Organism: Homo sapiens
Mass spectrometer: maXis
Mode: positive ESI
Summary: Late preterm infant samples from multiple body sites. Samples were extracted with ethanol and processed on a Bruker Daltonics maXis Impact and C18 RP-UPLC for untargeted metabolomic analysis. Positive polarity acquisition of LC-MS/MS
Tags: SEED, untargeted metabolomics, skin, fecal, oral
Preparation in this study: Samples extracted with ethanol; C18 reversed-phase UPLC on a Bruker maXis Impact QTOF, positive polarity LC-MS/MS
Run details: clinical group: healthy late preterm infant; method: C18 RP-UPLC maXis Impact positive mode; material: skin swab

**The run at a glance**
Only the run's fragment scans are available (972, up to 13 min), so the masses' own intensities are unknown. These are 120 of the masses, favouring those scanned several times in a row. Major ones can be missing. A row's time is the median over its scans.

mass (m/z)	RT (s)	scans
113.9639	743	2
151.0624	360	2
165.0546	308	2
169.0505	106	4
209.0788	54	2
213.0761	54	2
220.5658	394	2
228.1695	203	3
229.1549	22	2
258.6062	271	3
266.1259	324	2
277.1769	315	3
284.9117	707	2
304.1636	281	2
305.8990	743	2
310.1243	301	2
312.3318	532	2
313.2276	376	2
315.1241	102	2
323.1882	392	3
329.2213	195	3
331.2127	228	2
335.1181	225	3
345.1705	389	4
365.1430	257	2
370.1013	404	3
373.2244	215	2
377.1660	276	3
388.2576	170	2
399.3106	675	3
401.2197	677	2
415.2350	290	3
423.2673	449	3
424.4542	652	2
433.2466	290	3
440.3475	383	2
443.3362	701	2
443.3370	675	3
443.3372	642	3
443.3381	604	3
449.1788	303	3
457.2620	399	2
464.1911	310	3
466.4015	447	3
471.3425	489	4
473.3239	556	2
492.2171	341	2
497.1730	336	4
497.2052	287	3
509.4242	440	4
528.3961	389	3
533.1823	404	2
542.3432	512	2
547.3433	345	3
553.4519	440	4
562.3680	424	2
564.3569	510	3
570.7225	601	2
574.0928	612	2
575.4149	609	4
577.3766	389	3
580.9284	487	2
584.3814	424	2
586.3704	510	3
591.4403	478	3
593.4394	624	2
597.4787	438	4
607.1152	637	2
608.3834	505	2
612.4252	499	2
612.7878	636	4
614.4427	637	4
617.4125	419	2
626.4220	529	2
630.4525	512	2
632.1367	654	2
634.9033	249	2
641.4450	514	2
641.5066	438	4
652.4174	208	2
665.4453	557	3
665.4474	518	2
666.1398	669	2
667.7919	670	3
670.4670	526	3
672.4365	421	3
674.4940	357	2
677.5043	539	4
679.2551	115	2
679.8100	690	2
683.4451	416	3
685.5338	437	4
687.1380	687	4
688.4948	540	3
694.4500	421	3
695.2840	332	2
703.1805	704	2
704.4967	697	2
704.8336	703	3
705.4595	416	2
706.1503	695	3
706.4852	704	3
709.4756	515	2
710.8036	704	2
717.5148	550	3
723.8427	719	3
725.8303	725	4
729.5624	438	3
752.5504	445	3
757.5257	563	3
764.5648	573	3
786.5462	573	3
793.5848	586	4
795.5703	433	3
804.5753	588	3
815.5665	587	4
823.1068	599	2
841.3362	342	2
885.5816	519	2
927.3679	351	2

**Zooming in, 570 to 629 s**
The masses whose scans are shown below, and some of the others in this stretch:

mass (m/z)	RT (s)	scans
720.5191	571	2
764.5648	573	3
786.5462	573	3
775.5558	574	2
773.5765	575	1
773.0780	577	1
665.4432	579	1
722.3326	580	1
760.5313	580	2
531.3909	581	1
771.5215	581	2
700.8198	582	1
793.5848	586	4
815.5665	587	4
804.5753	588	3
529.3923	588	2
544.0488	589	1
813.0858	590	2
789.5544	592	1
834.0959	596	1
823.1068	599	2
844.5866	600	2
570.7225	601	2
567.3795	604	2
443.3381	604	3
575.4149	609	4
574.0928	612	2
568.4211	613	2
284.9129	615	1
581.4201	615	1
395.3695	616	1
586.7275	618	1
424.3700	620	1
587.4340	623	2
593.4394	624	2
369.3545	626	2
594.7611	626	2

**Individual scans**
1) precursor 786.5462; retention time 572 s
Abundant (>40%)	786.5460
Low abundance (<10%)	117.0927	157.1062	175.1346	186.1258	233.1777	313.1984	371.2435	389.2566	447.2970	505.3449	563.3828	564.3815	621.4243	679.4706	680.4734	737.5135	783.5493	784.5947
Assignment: Tentative composition C44H78NNaO7P+. Another ion of the same compound would help confirm this. Confidence 0.62.
Peaks:
- 786.5460 C44H78NNaO7P+ precursor
- 233.1777 C12H25O4+
- 186.1258 C11H17NNa+
- 175.1346 C9H19O3+
- 117.0927 C6H13O2+

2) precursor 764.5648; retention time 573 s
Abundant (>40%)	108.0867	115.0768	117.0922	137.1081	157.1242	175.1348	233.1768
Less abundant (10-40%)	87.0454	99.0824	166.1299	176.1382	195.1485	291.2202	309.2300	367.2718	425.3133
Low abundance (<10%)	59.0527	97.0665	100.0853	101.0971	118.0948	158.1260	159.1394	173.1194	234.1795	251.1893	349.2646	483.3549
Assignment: Tentative composition C44H79NO7P+. A better scan would help confirm this. Confidence 0.63.
Peaks:
- 483.3549 C31H47O4+
- 425.3133 C28H41O3+
- 233.1768 C12H25O4+
- 175.1348 C9H19O3+
- 173.1194 C9H17O3+
- 159.1394 C9H19O2+
- 157.1242 C9H17O2+
- 117.0922 C6H13O2+
- 115.0768 C6H11O2+
- 101.0971 C6H13O+
- 99.0824 C6H11O+
- 97.0665 C6H9O+
- 87.0454 C4H7O2+

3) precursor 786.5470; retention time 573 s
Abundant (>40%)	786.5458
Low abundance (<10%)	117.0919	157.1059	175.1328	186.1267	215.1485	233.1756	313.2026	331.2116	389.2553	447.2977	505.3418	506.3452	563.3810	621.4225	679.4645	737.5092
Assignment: Tentative composition C44H78NNaO7P+. Another ion of the same compound would help confirm this.

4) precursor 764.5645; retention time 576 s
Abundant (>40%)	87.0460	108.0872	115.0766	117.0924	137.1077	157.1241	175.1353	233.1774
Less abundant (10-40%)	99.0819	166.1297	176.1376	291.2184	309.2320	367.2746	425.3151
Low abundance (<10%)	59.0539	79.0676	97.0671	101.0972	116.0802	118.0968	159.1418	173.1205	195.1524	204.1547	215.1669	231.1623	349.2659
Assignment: A weak lead: PC O-36:6, C44H78NO7P, [M+H]+. A better scan would help confirm this. Confidence 0.64.
Peaks:
- 233.1774 C12H25O4+
- 231.1623 C12H23O4+
- 215.1669 C12H23O3+
- 175.1353 C9H19O3+
- 157.1241 C9H17O2+
- 117.0924 C6H13O2+
- 115.0766 C6H11O2+
- 101.0972 C6H13O+
- 99.0819 C6H11O+
- 97.0671 C6H9O+
- 87.0460 C4H7O2+

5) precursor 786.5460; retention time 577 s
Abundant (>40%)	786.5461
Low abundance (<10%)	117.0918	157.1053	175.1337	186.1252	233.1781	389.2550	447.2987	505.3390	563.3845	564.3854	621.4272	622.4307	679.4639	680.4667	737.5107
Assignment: Appears at about the same time as scan 4, and together they fit one molecule, C44H78NO7P, as [M+H]+ there and [M+Na]+ here. That would make the ion C44H78NNaO7P+.
Peaks:
- 786.5461 C44H78NNaO7P+ precursor
- 233.1781 C12H25O4+
- 186.1252 C11H17NNa+
- 175.1337 C9H19O3+
- 117.0918 C6H13O2+

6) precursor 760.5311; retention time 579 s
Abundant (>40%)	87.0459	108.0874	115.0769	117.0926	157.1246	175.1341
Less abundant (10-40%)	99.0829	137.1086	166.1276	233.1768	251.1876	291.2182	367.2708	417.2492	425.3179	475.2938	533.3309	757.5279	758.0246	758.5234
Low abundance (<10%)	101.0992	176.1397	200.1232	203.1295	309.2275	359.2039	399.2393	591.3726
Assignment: Fragments with one fitting formula: 99.0829 C6H11O+, 87.0459 C4H7O2+.

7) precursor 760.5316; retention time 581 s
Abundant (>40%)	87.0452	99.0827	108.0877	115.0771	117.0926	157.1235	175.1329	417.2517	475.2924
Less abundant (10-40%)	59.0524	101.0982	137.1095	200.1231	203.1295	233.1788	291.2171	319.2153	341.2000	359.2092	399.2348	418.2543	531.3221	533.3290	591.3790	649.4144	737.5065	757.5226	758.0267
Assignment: Fragments with one fitting formula: 137.1095 C8H13N2+, 87.0452 C4H7O2+.

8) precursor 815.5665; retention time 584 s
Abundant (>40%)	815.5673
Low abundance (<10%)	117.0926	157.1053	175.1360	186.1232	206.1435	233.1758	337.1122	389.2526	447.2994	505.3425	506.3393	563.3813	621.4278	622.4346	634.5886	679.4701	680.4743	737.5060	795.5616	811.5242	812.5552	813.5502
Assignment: Tentative composition C46H81NaO8P+. Another ion of the same compound would help confirm this. Confidence 0.61.
Peaks:
- 815.5673 C46H81NaO8P+ precursor
- 233.1758 C12H25O4+
- 175.1360 C9H19O3+
- 117.0926 C6H13O2+

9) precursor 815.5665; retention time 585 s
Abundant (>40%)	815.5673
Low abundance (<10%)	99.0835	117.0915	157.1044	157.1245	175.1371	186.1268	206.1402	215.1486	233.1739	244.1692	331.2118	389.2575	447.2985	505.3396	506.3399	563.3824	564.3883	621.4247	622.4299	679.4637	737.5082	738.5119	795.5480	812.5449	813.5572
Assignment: Tentative composition C46H81NaO8P+. Another ion of the same compound would help confirm this.

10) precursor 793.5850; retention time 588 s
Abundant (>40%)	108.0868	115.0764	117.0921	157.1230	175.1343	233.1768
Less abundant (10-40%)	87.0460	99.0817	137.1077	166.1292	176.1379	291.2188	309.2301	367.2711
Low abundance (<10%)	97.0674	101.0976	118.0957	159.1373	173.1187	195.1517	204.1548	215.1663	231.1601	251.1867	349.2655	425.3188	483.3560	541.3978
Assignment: Fragments with one fitting formula: 97.0674 C6H9O+, 87.0460 C4H7O2+.

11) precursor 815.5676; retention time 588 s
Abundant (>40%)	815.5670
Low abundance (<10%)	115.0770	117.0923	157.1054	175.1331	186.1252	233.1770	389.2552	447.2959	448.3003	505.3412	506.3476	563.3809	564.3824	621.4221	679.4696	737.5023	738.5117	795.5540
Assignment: Tentative composition C46H81NaO8P+. Another ion of the same compound would help confirm this. Confidence 0.58.
Peaks:
- 815.5670 C46H81NaO8P+ precursor
- 505.3412 C28H51NaO4P+
- 233.1770 C12H25O4+
- 175.1331 C9H19O3+
- 117.0923 C6H13O2+
- 115.0770 C6H11O2+

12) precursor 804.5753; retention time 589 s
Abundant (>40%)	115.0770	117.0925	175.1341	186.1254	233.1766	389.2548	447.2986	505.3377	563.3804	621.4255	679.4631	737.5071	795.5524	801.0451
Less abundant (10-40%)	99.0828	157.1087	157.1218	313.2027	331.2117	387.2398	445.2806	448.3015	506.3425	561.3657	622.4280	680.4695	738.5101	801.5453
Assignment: Fragments with one fitting formula: 99.0828 C6H11O+.

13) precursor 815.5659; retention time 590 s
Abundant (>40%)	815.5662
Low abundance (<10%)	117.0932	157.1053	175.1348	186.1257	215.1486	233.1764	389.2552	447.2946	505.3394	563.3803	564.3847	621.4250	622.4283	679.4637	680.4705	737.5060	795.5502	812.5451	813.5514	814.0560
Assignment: Tentative composition C46H81NaO8P+. Another ion of the same compound would help confirm this.

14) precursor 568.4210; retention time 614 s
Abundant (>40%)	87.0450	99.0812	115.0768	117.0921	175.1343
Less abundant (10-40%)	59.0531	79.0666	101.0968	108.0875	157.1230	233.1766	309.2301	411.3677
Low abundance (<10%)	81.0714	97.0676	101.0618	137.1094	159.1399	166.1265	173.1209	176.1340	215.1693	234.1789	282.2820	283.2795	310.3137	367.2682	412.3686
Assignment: Fragments with one fitting formula: 137.1094 C8H13N2+, 87.0450 C4H7O2+, 81.0714 C6H9+.

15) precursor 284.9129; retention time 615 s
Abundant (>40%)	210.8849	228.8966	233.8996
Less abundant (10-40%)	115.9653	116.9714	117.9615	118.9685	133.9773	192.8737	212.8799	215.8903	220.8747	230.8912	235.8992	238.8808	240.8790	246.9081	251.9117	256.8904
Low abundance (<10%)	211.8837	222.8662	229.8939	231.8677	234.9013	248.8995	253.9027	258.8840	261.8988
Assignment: Likely inorganic or metal-containing ion. Confidence 0.80.

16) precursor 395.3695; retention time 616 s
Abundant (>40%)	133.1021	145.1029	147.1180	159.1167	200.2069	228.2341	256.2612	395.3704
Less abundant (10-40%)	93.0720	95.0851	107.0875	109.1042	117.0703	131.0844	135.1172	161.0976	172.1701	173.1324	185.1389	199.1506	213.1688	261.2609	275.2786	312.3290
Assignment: Tentative composition C29H47+. A better scan would help confirm this. Confidence 0.74.
Peaks:
- 395.3704 C29H47+ precursor
- 275.2786 C20H35+
- 261.2609 C19H33+
- 199.1506 C15H19+
- 173.1324 C13H17+
- 159.1167 C12H15+
- 147.1180 C11H15+
- 145.1029 C11H13+
- 135.1172 C10H15+
- 133.1021 C10H13+
- 117.0703 C9H9+
- 107.0875 C8H11+
- 95.0851 C7H11+
- 93.0720 C7H9+

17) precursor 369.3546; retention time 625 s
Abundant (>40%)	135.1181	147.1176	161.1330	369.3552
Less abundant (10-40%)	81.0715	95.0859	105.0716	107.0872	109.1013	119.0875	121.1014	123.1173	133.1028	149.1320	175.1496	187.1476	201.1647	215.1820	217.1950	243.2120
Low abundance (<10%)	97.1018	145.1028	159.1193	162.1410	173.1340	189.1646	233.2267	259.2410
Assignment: The ion is C27H45+. A better scan would help confirm this. Confidence 0.96.
Peaks:
- 369.3552 C27H45+ precursor
- 259.2410 C19H31+
- 243.2120 C18H27+
- 233.2267 C17H29+
- 217.1950 C16H25+
- 215.1820 C16H23+
- 201.1647 C15H21+
- 189.1646 C14H21+
- 187.1476 C14H19+
- 175.1496 C13H19+
- 173.1340 C13H17+
- 161.1330 C12H17+
- 159.1193 C12H15+
- 149.1320 C11H17+
- 147.1176 C11H15+
- 145.1028 C11H13+
- 135.1181 C10H15+
- 133.1028 C10H13+
- 123.1173 C9H15+
- 121.1014 C9H13+
- 119.0875 C9H11+
- 109.1013 C8H13+
- 107.0872 C8H11+
- 105.0716 C8H9+
- 97.1018 C7H13+
- 95.0859 C7H11+
- 81.0715 C6H9+

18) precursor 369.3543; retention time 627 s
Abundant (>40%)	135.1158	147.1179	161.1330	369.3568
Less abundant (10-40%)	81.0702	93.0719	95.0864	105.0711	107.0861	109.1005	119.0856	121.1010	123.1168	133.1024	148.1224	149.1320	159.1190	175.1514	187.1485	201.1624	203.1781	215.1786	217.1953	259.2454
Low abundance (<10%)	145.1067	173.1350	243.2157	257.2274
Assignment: Ion C27H45+, likely [M+H-2H2O]+ of C27H48O2; structure open. Confidence 0.84.
Peaks:
- 369.3568 C27H45+ precursor
- 259.2454 C19H31+
- 257.2274 C19H29+
- 217.1953 C16H25+
- 215.1786 C16H23+
- 187.1485 C14H19+
- 175.1514 C13H19+
- 173.1350 C13H17+
- 161.1330 C12H17+
- 159.1190 C12H15+
- 149.1320 C11H17+
- 147.1179 C11H15+
- 133.1024 C10H13+
- 123.1168 C9H15+
- 121.1010 C9H13+
- 119.0856 C9H11+
- 109.1005 C8H13+
- 107.0861 C8H11+
- 105.0711 C8H9+
- 95.0864 C7H11+
- 93.0719 C7H9+
- 81.0702 C6H9+
Chance of each structure for C27H48O2 [M+H-2H2O]+:
- 5-beta-cholestan-3-beta,6-beta-diol, CC(C)CCCC(C)C1CCC2C3CC(O)C4CC(O)CCC4(C)C3CCC12C (0.13)
- CC(C)CCCC(C)C1CCC2C3CCC4CC(O)CC(O)C4(C)C3CCC12C (0.06)
- 5beta-cholestane-3alpha,7alpha-diol, CC(C)CCCC(C)C1CCC2C3C(O)CC4CC(O)CCC4(C)C3CCC12C (0.05)
- 5alpha-Hydroxycholesterol, CC(C)CCCC(C)C1CCC2C3CCC4(O)CC(O)CCC4(C)C3CCC12C (0.05)
- other (0.71)

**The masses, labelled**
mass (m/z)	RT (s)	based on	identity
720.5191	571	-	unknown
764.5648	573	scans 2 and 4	tentatively PC O-36:6, C44H78NO7P [M+H]+
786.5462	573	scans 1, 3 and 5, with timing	probably [M+Na]+ of the molecule that gives 764.5648 (tentatively PC O-36:6)
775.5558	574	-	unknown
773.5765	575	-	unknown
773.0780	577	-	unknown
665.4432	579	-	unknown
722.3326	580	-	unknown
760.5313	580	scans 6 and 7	unknown
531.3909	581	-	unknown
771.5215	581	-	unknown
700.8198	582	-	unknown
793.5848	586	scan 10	unknown
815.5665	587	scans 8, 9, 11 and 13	tentatively C46H81NaO8P+
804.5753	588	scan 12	unknown
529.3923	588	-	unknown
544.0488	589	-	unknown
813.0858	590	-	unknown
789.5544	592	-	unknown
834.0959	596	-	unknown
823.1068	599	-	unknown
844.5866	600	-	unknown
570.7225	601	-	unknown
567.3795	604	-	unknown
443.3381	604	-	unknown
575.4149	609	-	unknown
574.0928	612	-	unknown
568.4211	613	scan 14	unknown
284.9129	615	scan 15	probably an inorganic or metal-containing ion
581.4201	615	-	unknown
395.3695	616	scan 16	tentatively C29H47+
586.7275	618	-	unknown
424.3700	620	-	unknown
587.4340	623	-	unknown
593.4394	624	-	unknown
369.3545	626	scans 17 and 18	probably C27H48O2 [M+H-2H2O]+
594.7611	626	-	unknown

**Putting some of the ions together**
- At 573 s, 2 masses probably come from one molecule, tentatively PC O-36:6 (C44H78NO7P): 764.5648 [M+H]+ and 786.5462 [M+Na]+.